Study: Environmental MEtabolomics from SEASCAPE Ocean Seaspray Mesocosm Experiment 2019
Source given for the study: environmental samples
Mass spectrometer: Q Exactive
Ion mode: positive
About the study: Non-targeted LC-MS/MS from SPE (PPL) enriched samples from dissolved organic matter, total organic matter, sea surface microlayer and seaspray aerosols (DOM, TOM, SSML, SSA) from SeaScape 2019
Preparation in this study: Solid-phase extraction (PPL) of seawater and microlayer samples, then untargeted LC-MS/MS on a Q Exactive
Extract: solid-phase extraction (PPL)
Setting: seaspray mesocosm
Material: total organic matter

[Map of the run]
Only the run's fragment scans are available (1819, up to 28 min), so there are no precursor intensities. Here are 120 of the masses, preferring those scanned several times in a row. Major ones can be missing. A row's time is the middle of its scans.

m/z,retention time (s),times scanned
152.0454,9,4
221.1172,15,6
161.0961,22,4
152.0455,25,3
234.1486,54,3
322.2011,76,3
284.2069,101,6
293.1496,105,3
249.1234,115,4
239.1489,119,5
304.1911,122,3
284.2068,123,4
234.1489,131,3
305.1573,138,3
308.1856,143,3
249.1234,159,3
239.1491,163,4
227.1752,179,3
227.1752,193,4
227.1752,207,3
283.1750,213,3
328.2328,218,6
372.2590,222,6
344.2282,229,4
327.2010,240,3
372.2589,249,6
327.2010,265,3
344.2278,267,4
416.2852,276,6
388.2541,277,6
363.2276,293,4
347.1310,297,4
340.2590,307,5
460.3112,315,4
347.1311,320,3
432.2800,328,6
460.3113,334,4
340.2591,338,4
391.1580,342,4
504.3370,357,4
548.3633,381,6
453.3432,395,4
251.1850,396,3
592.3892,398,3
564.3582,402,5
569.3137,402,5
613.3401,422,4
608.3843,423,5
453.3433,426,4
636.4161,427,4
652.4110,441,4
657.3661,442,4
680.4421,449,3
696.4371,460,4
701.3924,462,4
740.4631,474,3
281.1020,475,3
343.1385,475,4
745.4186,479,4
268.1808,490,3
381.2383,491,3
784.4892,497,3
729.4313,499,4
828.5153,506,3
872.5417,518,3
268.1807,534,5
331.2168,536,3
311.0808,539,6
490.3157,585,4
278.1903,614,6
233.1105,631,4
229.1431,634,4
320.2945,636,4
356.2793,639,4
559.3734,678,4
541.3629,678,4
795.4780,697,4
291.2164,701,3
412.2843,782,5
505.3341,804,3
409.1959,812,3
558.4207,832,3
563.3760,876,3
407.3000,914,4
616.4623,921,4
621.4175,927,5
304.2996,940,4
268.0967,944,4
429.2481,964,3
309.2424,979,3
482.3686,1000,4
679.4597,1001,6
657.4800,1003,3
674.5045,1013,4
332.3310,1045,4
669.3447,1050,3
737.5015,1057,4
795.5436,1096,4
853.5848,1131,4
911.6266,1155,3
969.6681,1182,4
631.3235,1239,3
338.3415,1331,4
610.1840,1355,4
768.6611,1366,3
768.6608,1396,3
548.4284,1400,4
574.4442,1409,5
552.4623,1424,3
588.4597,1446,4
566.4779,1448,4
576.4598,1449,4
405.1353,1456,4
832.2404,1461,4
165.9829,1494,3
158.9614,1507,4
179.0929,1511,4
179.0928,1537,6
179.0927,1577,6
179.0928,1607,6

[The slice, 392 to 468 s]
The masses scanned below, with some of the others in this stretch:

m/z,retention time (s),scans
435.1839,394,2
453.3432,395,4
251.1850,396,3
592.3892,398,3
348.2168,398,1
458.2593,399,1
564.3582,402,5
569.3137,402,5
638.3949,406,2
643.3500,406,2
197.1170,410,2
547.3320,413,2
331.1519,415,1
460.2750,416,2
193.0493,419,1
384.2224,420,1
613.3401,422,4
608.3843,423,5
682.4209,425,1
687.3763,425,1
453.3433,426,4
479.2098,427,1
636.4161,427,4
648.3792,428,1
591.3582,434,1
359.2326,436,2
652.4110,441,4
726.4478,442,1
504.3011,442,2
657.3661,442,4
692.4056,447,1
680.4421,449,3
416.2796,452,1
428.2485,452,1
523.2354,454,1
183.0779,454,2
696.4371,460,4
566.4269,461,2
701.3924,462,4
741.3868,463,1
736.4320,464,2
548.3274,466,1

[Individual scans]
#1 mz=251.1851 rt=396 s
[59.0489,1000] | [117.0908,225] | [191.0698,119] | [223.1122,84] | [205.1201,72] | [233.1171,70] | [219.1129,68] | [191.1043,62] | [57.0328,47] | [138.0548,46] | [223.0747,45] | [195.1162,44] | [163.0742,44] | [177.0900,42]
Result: [M+H]+ of C12H26O5; best candidate, uncertain: Tetrapropylene glycol, CC(O)COC(C)COC(C)COC(C)CO. Confidence 0.68. Likely class: Organooxygen compounds.
Chance of each structure for C12H26O5 [M+H]+:
- Tetrapropylene glycol, CC(O)COC(C)COC(C)COC(C)CO (0.68)
- CC(O)COC(C)COCC(C)OCC(C)O (0.05)
- something else (0.27)
Assigned peaks:
- m/z 117.0908 C6H13O2+
- m/z 59.0489 C3H7O+
- m/z 57.0328 C3H5O+

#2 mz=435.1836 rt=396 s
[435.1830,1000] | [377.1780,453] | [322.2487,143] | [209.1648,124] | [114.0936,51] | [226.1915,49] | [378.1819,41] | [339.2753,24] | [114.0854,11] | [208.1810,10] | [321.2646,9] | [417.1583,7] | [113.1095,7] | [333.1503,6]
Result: [M+Na]+ of C17H32O11; best candidate, uncertain: COC(=O)COCCOCCOCCOCCOCCOCCOCC(=O)O. Confidence 0.64.
Chance of each structure for C17H32O11 [M+Na]+:
- COC(=O)COCCOCCOCCOCCOCCOCCOCC(=O)O (0.64)
- something else (0.36)
Assigned peaks:
- m/z 435.1830 precursor
- m/z 377.1780 C15H30NaO9+ loss of C2H2O2

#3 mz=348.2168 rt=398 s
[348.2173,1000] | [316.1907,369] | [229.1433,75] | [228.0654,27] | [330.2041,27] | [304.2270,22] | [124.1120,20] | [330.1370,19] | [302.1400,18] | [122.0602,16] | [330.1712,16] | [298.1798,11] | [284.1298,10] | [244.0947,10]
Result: Composition C20H30NO4+; not identified further. Confidence 0.99.
Assigned peaks:
- m/z 348.2173 precursor
- m/z 316.1907 C19H26NO3+ loss of CH4O
- m/z 304.2270 C19H30NO2+ loss of CO2
- m/z 229.1433 C12H21O4+
- m/z 124.1120 C8H14N+
- m/z 122.0602 C7H8NO+

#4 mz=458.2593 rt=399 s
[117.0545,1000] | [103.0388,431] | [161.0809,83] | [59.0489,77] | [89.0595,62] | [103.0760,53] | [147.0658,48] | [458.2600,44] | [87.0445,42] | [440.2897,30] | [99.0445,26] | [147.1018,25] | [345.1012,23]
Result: [M+NH4]+ of C19H36O11; a weak lead is COC(=O)CCOCCOCCOCCOCCOCCOCCOCC(=O)OC or something close to it. Confidence 0.51. Likely class: Carboxylic acids and derivatives.
Chance of each structure:
- COC(=O)CCOCCOCCOCCOCCOCCOCCOCC(=O)OC as [M+NH4]+ (0.34)
- NOCCOCCOCCOCCOCCOCCOCCOCCOCCC(=O)O as [M+H]+ (0.16)
- COC(=O)CCOCCOCCOCCOCCOCCOCCOCCC(=O)O as [M+NH4]+ (0.03)
- something else (0.47)
Assigned peaks:
- m/z 458.2600 precursor
- m/z 161.0809 C7H13O4+
- m/z 147.0658 C6H11O4+
- m/z 117.0545 C5H9O3+
- m/z 103.0760 C5H11O2+
- m/z 103.0388 C4H7O3+
- m/z 89.0595 C4H9O2+
- m/z 87.0445 C4H7O2+
- m/z 59.0489 C3H7O+

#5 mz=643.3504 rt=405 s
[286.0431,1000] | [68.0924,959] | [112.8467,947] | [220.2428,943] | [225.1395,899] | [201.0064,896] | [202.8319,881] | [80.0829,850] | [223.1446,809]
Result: Composition C27H56NaO15+; not identified further. Another ion of the same compound would help confirm this.

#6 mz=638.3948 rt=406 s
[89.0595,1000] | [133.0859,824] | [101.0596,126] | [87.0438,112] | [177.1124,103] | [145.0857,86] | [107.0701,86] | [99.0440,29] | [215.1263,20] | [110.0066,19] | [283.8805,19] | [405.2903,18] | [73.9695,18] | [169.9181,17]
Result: Ion C27H60NO15+, likely [M+NH4]+ of C27H56O15; structure open. Confidence 0.95. Likely class: Glycerolipids.
Chance of each structure for C27H56O15 [M+NH4]+:
- OCCOCCOCCOCCOCCOCCOCCOCCOCCOCCOCCOCOCCOCCO (0.11)
- OCCOCCOCCOCCOCCOCCOCC(O)COCCOCCOCCOCCOCCOCCO (in silico) (0.10)
- something else (0.79)
Assigned peaks:
- m/z 177.1124 C8H17O4+
- m/z 145.0857 C7H13O3+
- m/z 133.0859 C6H13O3+
- m/z 107.0701 C4H11O3+
- m/z 101.0596 C5H9O2+
- m/z 89.0595 C4H9O2+
- m/z 87.0438 C4H7O2+

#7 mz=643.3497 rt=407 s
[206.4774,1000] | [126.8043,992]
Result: Appears at about the same time as scan 6, and together they fit one molecule, C27H56O15, as [M+NH4]+ there and [M+Na]+ here. That would make the ion C27H56NaO15+.

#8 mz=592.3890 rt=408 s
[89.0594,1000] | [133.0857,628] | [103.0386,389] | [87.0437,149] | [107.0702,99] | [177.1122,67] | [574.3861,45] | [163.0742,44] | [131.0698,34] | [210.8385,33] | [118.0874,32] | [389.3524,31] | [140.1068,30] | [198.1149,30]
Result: Ion C26H58NO13+, likely [M+NH4]+ of C26H54O13; structure open. Confidence 0.78. Likely class: Organooxygen compounds.
Chance of each structure for C26H54O13 [M+NH4]+:
- CCOCCOCCOCCOCCOCCOCCOCCOCCOCCOCCOCCOCCO (0.16)
- OCCOCCOCCOCCOCCOCCCCOCCOCCOCCOCCOCCOCCO (0.09)
- something else (0.75)
Assigned peaks:
- m/z 177.1122 C8H17O4+
- m/z 163.0742 C10H11O2+
- m/z 133.0857 C6H13O3+
- m/z 107.0702 C4H11O3+
- m/z 103.0386 C4H7O3+
- m/z 89.0594 C4H9O2+
- m/z 87.0437 C4H7O2+

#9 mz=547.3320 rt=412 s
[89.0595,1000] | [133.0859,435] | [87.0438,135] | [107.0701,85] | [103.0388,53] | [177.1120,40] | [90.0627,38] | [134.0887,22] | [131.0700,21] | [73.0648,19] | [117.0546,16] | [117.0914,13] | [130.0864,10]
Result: [M+H]+ of C24H50O13, probably dodecaethylene glycol, OCCOCCOCCOCCOCCOCCOCCOCCOCCOCCOCCOCCO. Confidence 0.84. Likely class: Organooxygen compounds.
Chance of each structure for C24H50O13 [M+H]+:
- dodecaethylene glycol, OCCOCCOCCOCCOCCOCCOCCOCCOCCOCCOCCOCCO (0.84)
- something else (0.16)
Assigned peaks:
- m/z 133.0859 C6H13O3+
- m/z 107.0701 C4H11O3+
- m/z 103.0388 C4H7O3+
- m/z 89.0595 C4H9O2+
- m/z 87.0438 C4H7O2+

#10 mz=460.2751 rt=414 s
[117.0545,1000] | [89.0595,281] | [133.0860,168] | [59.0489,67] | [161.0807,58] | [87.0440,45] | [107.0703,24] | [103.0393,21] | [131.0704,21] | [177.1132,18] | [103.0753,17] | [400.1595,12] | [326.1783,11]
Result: [M+NH4]+ of C19H38O11, probably COC(=O)COCCOCCOCCOCCOCCOCCOCCOCCO. Confidence 0.73. Likely class: Carboxylic acids and derivatives.
Chance of each structure for C19H38O11 [M+NH4]+:
- COC(=O)COCCOCCOCCOCCOCCOCCOCCOCCO (0.73)
- O=C(O)CCOCCOCCOCCOCCOCCOCCOCCOCCO (0.05)
- something else (0.22)
Assigned peaks:
- m/z 161.0807 C7H13O4+
- m/z 133.0860 C6H13O3+
- m/z 117.0545 C5H9O3+
- m/z 89.0595 C4H9O2+
- m/z 87.0440 C4H7O2+
- m/z 59.0489 C3H7O+

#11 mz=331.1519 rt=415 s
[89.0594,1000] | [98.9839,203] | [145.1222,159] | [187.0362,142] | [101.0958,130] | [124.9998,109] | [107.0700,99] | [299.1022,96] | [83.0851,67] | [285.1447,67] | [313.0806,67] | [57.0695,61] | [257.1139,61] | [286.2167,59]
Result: Ion C12H28O8P+, likely [M+H]+ of C12H27O8P; structure open. Confidence 0.94. Likely class: Organic phosphoric acids and derivatives.
Chance of each structure for C12H27O8P [M+H]+:
- CCCCOCCOCCOP(=O)(O)OCCOCCO (in silico) (0.19)
- CCCCOCCOCCOCCOCCOP(=O)(O)O (0.03)
- something else (0.78)
Assigned peaks:
- m/z 257.1139 C9H22O6P+ loss of C3H6O2
- m/z 187.0362 C4H12O6P+
- m/z 145.1222 C8H17O2+
- m/z 124.9998 C2H6O4P+
- m/z 107.0700 C4H11O3+
- m/z 101.0958 C6H13O+
- m/z 98.9839 H4O4P+
- m/z 89.0594 C4H9O2+
- m/z 83.0851 C6H11+
- m/z 57.0695 C4H9+

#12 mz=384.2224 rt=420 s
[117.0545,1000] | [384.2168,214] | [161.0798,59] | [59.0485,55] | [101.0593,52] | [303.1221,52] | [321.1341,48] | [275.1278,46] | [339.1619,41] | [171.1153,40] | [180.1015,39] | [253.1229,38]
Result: [M+NH4]+ of C16H30O9; best candidate, uncertain: CCOC(=O)CCOCCOCCOCCOCCOCC(=O)OC. Confidence 0.63.
Chance of each structure for C16H30O9 [M+NH4]+:
- CCOC(=O)CCOCCOCCOCCOCCOCC(=O)OC (0.63)
- something else (0.37)
Assigned peaks:
- m/z 161.0798 C7H13O4+
- m/z 117.0545 C5H9O3+
- m/z 101.0593 C5H9O2+
- m/z 59.0485 C3H7O+

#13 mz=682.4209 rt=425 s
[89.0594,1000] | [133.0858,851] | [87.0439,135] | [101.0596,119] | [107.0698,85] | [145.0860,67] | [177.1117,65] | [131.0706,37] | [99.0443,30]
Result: Ion C29H64NO16+, likely [M+NH4]+ of C29H60O16; structure open. Confidence 0.79.
Chance of each structure for C29H60O16 [M+NH4]+:
- OCCOCCOCCOCCOCCOCCOCCOCC(O)COCCOCCOCCOCCOCCOCCO (in silico) (0.09)
- COC(O)COCCOCCOCCOCCOCCOCCOCCOCCOCCOCCOCCOCCOCCO (0.05)
- OCCOCCOCCOCCOCCOCCOCC(O)CC(O)COCCOCCOCCOCCOCCOCCO (in silico) (0.03)
- something else (0.83)
Assigned peaks:
- m/z 177.1117 C8H17O4+
- m/z 145.0860 C7H13O3+
- m/z 133.0858 C6H13O3+
- m/z 107.0698 C4H11O3+
- m/z 101.0596 C5H9O2+
- m/z 89.0594 C4H9O2+
- m/z 87.0439 C4H7O2+

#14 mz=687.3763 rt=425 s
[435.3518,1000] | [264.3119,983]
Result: Elutes with scan 13, and the two masses fit one molecule, C29H60O16, as [M+NH4]+ there and [M+Na]+ here. That would make the ion C29H60NaO16+.

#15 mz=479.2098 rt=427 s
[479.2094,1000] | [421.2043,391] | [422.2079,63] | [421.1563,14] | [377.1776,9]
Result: [M+Na]+ of C19H36O12; best candidate, uncertain: COC(=O)COCCOCCOCCOCCOCCOCCOCCOCC(=O)O. Confidence 0.66.
Chance of each structure for C19H36O12 [M+Na]+:
- COC(=O)COCCOCCOCCOCCOCCOCCOCCOCC(=O)O (0.66)
- something else (0.34)
Assigned peaks:
- m/z 479.2094 precursor
- m/z 421.2043 C17H34NaO10+ loss of C2H2O2

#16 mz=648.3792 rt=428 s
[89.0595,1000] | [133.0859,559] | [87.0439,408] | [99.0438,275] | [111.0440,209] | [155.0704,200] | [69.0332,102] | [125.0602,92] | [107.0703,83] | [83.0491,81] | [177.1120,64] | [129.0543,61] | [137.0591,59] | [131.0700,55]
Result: Ion C28H58NO15+, likely [M+NH4]+ of C28H54O15; structure open. Confidence 0.95.
Chance of each structure for C28H54O15 [M+NH4]+:
- OCCOCCOCCOCCOCCOCCOC1COC2C(OCCOCCOCCOCCOCCO)COC12 (in silico) (0.14)
- something else (0.86)
Assigned peaks:
- m/z 177.1120 C8H17O4+
- m/z 155.0704 C8H11O3+
- m/z 137.0591 C8H9O2+
- m/z 133.0859 C6H13O3+
- m/z 131.0700 C6H11O3+
- m/z 129.0543 C6H9O3+
- m/z 125.0602 C7H9O2+
- m/z 111.0440 C6H7O2+
- m/z 107.0703 C4H11O3+
- m/z 99.0438 C5H7O2+
- m/z 89.0595 C4H9O2+
- m/z 87.0439 C4H7O2+
- m/z 83.0491 C5H7O+
- m/z 69.0332 C4H5O+

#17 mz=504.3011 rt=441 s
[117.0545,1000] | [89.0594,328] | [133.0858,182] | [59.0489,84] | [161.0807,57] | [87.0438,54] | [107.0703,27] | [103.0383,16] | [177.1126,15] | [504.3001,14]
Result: [M+NH4]+ of C21H42O12, probably COC(=O)COCCOCCOCCOCCOCCOCCOCCOCCOCCO. Confidence 0.79.
Chance of each structure for C21H42O12 [M+NH4]+:
- COC(=O)COCCOCCOCCOCCOCCOCCOCCOCCOCCO (0.79)
- something else (0.21)
Assigned peaks:
- m/z 504.3001 precursor
- m/z 161.0807 C7H13O4+
- m/z 133.0858 C6H13O3+
- m/z 117.0545 C5H9O3+
- m/z 89.0594 C4H9O2+
- m/z 87.0438 C4H7O2+
- m/z 59.0489 C3H7O+

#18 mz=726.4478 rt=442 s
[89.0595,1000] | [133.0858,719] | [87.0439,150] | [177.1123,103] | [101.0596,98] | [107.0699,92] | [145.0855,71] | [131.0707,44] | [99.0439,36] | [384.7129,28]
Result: Ion C31H68NO17+, likely [M+NH4]+ of C31H64O17; structure open. Confidence 0.81. Likely class: Glycerolipids.
Chance of each structure for C31H64O17 [M+NH4]+:
- OCCOCCOCCOCCOCCOCCOCCOCC(O)COCCOCCOCCOCCOCCOCCOCCO (in silico) (0.07)
- OCCOCCOCCOCCOCCOCCOCCOCCOCC(O)COCCOCCOCCOCCOCCOCCO (in silico) (0.03)
- something else (0.90)
Assigned peaks:
- m/z 177.1123 C8H17O4+
- m/z 145.0855 C7H13O3+
- m/z 133.0858 C6H13O3+
- m/z 131.0707 C6H11O3+
- m/z 107.0699 C4H11O3+
- m/z 101.0596 C5H9O2+
- m/z 89.0595 C4H9O2+
- m/z 87.0439 C4H7O2+

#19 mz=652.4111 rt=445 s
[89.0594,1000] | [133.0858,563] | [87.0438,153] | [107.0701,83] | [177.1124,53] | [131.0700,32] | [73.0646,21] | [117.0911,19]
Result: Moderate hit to HO-PEG14-OH, OCCOCCOCCOCCOCCOCCOCCOCCOCCOCCOCCOCCOCCOCCO; C28H58O15 as [M+NH4]+. The formula is firmer than the structure.
Assigned peaks:
- m/z 177.1124 C8H17O4+
- m/z 133.0858 C6H13O3+
- m/z 131.0700 C6H11O3+
- m/z 117.0911 C6H13O2+
- m/z 89.0594 C4H9O2+
- m/z 87.0438 C4H7O2+
- m/z 73.0646 C4H9O+

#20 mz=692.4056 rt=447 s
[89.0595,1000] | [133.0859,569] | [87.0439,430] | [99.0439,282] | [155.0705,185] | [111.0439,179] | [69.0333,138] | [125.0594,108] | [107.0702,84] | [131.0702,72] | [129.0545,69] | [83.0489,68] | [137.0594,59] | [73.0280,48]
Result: Ion C30H62NO16+, likely [M+NH4]+ of C30H58O16; structure open. Confidence 0.96.
Assigned peaks:
- m/z 155.0705 C8H11O3+
- m/z 137.0594 C8H9O2+
- m/z 133.0859 C6H13O3+
- m/z 131.0702 C6H11O3+
- m/z 129.0545 C6H9O3+
- m/z 125.0594 C7H9O2+
- m/z 111.0439 C6H7O2+
- m/z 107.0702 C4H11O3+
- m/z 99.0439 C5H7O2+
- m/z 89.0595 C4H9O2+
- m/z 87.0439 C4H7O2+
- m/z 83.0489 C5H7O+
- m/z 73.0280 C3H5O2+
- m/z 69.0333 C4H5O+

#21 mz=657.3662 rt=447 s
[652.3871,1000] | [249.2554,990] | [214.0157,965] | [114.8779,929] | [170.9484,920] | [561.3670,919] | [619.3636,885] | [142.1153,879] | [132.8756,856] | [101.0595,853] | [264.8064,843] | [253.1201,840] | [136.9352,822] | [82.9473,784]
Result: Appears at about the same time as scan 19, and the two masses fit one molecule, C28H58O15, as [M+NH4]+ there and [M+Na]+ here. That would make the ion C28H58NaO15+.

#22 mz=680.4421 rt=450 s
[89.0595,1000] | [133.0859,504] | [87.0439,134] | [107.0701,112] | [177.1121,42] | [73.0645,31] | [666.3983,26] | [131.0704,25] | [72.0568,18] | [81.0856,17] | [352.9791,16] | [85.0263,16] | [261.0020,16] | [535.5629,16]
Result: Ion C30H66NO15+, likely [M+NH4]+ of C30H62O15; structure open. Confidence 0.86. Likely class: Organooxygen compounds.
Chance of each structure for C30H62O15 [M+NH4]+:
- CCOCCOCCOCCOCCOCCOCCOCCOCCOCCOCCOCCOCCOCCOCCO (0.43)
- OCCOCCOCCOCCOCCOCCOCCCCOCCOCCOCCOCCOCCOCCOCCO (0.17)
- something else (0.40)
Assigned peaks:
- m/z 177.1121 C8H17O4+
- m/z 133.0859 C6H13O3+
- m/z 107.0701 C4H11O3+
- m/z 89.0595 C4H9O2+
- m/z 87.0439 C4H7O2+

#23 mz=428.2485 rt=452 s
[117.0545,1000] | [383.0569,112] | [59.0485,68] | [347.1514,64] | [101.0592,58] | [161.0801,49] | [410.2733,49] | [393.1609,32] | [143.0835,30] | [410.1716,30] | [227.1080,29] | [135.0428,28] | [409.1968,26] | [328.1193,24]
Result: Ion C18H38NO10+, likely [M+NH4]+ of C18H34O10; structure open. Confidence 0.78.
Chance of each structure for C18H34O10 [M+NH4]+:
- CCOC(=O)CCOCCOCCOCCOCCOCCOCC(=O)OC (0.43)
- something else (0.57)
Assigned peaks:
- m/z 161.0801 C7H13O4+
- m/z 117.0545 C5H9O3+
- m/z 101.0592 C5H9O2+
- m/z 59.0485 C3H7O+

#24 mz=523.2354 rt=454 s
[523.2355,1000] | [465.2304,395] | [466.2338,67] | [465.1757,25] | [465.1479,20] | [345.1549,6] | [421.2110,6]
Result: Best ion formula, uncertain: C21H40NaO13+. Confidence 0.50.
Chance of each structure for C21H40O13 [M+Na]+:
- COC(=O)COCCOCCOCCOCCOCCOCCOCCOCCOCC(=O)O (0.46)
- something else (0.54)
Assigned peaks:
- m/z 523.2355 precursor
- m/z 465.2304 C19H38NaO11+ loss of C2H2O2

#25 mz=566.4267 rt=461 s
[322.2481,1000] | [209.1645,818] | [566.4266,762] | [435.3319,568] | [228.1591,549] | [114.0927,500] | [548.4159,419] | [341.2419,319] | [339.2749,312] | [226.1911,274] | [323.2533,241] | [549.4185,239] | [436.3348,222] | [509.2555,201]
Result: Best ion formula, uncertain: C30H56N5O5+. Confidence 0.64.
Chance of each structure for C30H55N5O5 [M+H]+:
- O=C1CCCCCNC(=O)CCCCCNC(=O)CCCCCNC(=O)CCCCCNC(=O)CCCCCN1 (0.11)
- N#CCCCCCNC(=O)CCCCCNC(=O)CCCCCNC(=O)CCCCCNC(=O)CCCCCO (in silico) (0.07)
- something else (0.82)
Assigned peaks:
- m/z 566.4266 precursor
- m/z 548.4159 C30H54N5O4+ loss of H2O
- m/z 435.3319 C24H43N4O3+
- m/z 341.2419 C16H31N5O3+•
- m/z 339.2749 C18H35N4O2+
- m/z 322.2481 C18H32N3O2+
- m/z 228.1591 C12H22NO3+
- m/z 226.1911 C12H24N3O+
- m/z 209.1645 C12H21N2O+

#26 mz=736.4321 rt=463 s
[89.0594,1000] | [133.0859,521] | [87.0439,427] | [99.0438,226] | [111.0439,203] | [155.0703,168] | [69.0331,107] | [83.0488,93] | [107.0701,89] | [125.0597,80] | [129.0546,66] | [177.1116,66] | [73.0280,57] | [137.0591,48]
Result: Ion C32H66NO17+, likely [M+NH4]+ of C32H62O17; structure open. Confidence 0.87.
Chance of each structure for C32H62O17 [M+NH4]+:
- OCCOCCOCCOCCOCCOCCOCCOC1COC2C(OCCOCCOCCOCCOCCOCCO)COC12 (in silico) (0.12)
- something else (0.88)
Assigned peaks:
- m/z 177.1116 C8H17O4+
- m/z 155.0703 C8H11O3+
- m/z 137.0591 C8H9O2+
- m/z 133.0859 C6H13O3+
- m/z 129.0546 C6H9O3+
- m/z 125.0597 C7H9O2+
- m/z 111.0439 C6H7O2+
- m/z 107.0701 C4H11O3+
- m/z 99.0438 C5H7O2+
- m/z 89.0594 C4H9O2+
- m/z 87.0439 C4H7O2+
- m/z 83.0488 C5H7O+
- m/z 73.0280 C3H5O2+
- m/z 69.0331 C4H5O+

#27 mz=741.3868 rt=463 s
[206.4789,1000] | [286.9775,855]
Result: Elutes with scan 26, and together they fit one molecule, C32H62O17, as [M+NH4]+ there and [M+Na]+ here. That would make the ion C32H62NaO17+.

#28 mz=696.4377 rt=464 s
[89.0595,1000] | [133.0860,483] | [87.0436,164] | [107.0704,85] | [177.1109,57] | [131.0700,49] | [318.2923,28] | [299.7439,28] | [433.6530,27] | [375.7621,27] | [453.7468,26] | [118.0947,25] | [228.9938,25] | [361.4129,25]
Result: [M+NH4]+ of C30H62O16, probably HO-PEG15-OH, OCCOCCOCCOCCOCCOCCOCCOCCOCCOCCOCCOCCOCCOCCOCCO. Confidence 0.87.
Chance of each structure for C30H62O16 [M+NH4]+:
- HO-PEG15-OH, OCCOCCOCCOCCOCCOCCOCCOCCOCCOCCOCCOCCOCCOCCOCCO (0.87)
- something else (0.13)
Assigned peaks:
- m/z 133.0860 C6H13O3+
- m/z 131.0700 C6H11O3+
- m/z 107.0704 C4H11O3+
- m/z 89.0595 C4H9O2+
- m/z 87.0436 C4H7O2+

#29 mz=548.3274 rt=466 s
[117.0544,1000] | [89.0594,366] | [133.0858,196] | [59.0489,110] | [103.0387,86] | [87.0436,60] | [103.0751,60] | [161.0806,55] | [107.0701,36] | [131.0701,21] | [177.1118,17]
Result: [M+NH4]+ of C23H46O13, probably COC(=O)COCCOCCOCCOCCOCCOCCOCCOCCOCCOCCO. Confidence 0.72. Likely class: Carboxylic acids and derivatives.
Chance of each structure for C23H46O13 [M+NH4]+:
- COC(=O)COCCOCCOCCOCCOCCOCCOCCOCCOCCOCCO (0.72)
- O=C(O)CCOCCOCCOCCOCCOCCOCCOCCOCCOCCOCCO (0.04)
- something else (0.24)
Assigned peaks:
- m/z 161.0806 C7H13O4+
- m/z 133.0858 C6H13O3+
- m/z 117.0544 C5H9O3+
- m/z 103.0751 C5H11O2+
- m/z 103.0387 C4H7O3+
- m/z 89.0594 C4H9O2+
- m/z 87.0436 C4H7O2+
- m/z 59.0489 C3H7O+

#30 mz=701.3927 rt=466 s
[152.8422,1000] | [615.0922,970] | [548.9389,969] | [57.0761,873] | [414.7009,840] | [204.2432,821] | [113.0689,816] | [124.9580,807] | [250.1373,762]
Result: Comes out with scan 28, and together they fit one molecule, C30H62O16, as [M+NH4]+ there and [M+Na]+ here. So this ion is probably C30H62NaO16+.

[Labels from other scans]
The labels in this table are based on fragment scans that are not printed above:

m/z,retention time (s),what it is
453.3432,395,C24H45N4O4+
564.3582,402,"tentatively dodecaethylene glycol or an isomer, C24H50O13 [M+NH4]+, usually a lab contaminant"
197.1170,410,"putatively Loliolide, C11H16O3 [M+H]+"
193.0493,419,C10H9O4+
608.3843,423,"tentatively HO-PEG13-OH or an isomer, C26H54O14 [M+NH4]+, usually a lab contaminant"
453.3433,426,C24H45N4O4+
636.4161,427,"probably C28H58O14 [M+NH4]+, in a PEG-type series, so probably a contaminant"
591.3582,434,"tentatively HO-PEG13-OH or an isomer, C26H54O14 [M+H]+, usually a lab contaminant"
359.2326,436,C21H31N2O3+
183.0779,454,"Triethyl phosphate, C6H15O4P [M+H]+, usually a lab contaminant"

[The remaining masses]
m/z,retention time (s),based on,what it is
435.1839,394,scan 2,"tentatively COC(=O)COCCOCCOCCOCCOCCOCCOCC(=O)O, C17H32O11 [M+Na]+, usually a lab contaminant"
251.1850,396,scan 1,"tentatively Tetrapropylene glycol, C12H26O5 [M+H]+, usually a lab contaminant"
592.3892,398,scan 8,"probably C26H54O13 [M+NH4]+, in a PEG-type series, so probably a contaminant"
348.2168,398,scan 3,C20H30NO4+
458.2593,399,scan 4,"tentatively COC(=O)CCOCCOCCOCCOCCOCCOCCOCC(=O)OC or an isomer, C19H36O11 [M+NH4]+, usually a lab contaminant"
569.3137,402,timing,"probably [M+Na]+ of the molecule that gives 564.3582 (tentatively dodecaethylene glycol or an isomer), usually a lab contaminant"
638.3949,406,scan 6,"probably C27H56O15 [M+NH4]+, in a PEG-type series, so probably a contaminant"
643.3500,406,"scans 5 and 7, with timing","probably [M+Na]+ of the molecule that gives 638.3949 (C27H56O15), in a PEG-type series, so probably a contaminant"
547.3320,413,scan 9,"likely dodecaethylene glycol, C24H50O13 [M+H]+, usually a lab contaminant"
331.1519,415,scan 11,probably C12H27O8P [M+H]+
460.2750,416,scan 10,"likely COC(=O)COCCOCCOCCOCCOCCOCCOCCOCCO, C19H38O11 [M+NH4]+, usually a lab contaminant"
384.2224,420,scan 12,"tentatively CCOC(=O)CCOCCOCCOCCOCCOCC(=O)OC, C16H30O9 [M+NH4]+, usually a lab contaminant"
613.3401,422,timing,"probably [M+Na]+ of the molecule that gives 608.3843 (tentatively HO-PEG13-OH or an isomer), usually a lab contaminant"
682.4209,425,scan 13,"probably C29H60O16 [M+NH4]+, in a PEG-type series, so probably a contaminant"
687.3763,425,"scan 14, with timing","probably [M+Na]+ of the molecule that gives 682.4209 (C29H60O16), in a PEG-type series, so probably a contaminant"
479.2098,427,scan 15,"tentatively COC(=O)COCCOCCOCCOCCOCCOCCOCCOCC(=O)O, C19H36O12 [M+Na]+, usually a lab contaminant"
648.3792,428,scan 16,probably C28H54O15 [M+NH4]+
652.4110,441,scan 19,"tentatively HO-PEG14-OH or an isomer, C28H58O15 [M+NH4]+, usually a lab contaminant"
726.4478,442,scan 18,"probably C31H64O17 [M+NH4]+, in a PEG-type series, so probably a contaminant"
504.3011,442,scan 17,"likely COC(=O)COCCOCCOCCOCCOCCOCCOCCOCCOCCO, C21H42O12 [M+NH4]+, usually a lab contaminant"
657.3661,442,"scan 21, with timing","probably [M+Na]+ of the molecule that gives 652.4110 (tentatively HO-PEG14-OH or an isomer), usually a lab contaminant"
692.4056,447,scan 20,probably C30H58O16 [M+NH4]+
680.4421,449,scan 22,"probably C30H62O15 [M+NH4]+, in a PEG-type series, so probably a contaminant"
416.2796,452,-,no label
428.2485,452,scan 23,probably C18H34O10 [M+NH4]+
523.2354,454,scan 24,"tentatively C21H40NaO13+, in a PEG-type series, so probably a contaminant"
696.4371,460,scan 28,"likely HO-PEG15-OH, C30H62O16 [M+NH4]+, usually a lab contaminant"
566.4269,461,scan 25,tentatively C30H56N5O5+
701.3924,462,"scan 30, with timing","probably [M+Na]+ of the molecule that gives 696.4371 (likely HO-PEG15-OH), usually a lab contaminant"
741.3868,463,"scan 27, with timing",probably [M+Na]+ of the molecule that gives 736.4320 (C32H62O17)
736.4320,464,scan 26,probably C32H62O17 [M+NH4]+
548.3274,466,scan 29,"likely COC(=O)COCCOCCOCCOCCOCCOCCOCCOCCOCCOCCO, C23H46O13 [M+NH4]+, usually a lab contaminant"

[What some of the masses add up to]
- At 402 s, 2 masses probably come from one molecule, tentatively dodecaethylene glycol or an isomer (C24H50O13), usually a lab contaminant: 564.3582 [M+NH4]+ and 569.3137 [M+Na]+.
- At 406 s, 2 masses probably come from one molecule, C27H56O15, in a PEG-type series, so probably a contaminant: 638.3949 [M+NH4]+ and 643.3500 [M+Na]+.
- At 423 s, 2 masses probably come from one molecule, tentatively HO-PEG13-OH or an isomer (C26H54O14), usually a lab contaminant: 608.3843 [M+NH4]+ and 613.3401 [M+Na]+.
- At 425 s, 2 masses probably come from one molecule, C29H60O16, in a PEG-type series, so probably a contaminant: 682.4209 [M+NH4]+ and 687.3763 [M+Na]+.
- At 441 s, 2 masses probably come from one molecule, tentatively HO-PEG14-OH or an isomer (C28H58O15), usually a lab contaminant: 652.4110 [M+NH4]+ and 657.3661 [M+Na]+.
- At 460 s, 2 masses probably come from one molecule, likely HO-PEG15-OH (C30H62O16), usually a lab contaminant: 696.4371 [M+NH4]+ and 701.3924 [M+Na]+.
- At 464 s, 2 masses probably come from one molecule, C32H62O17: 736.4320 [M+NH4]+ and 741.3868 [M+Na]+.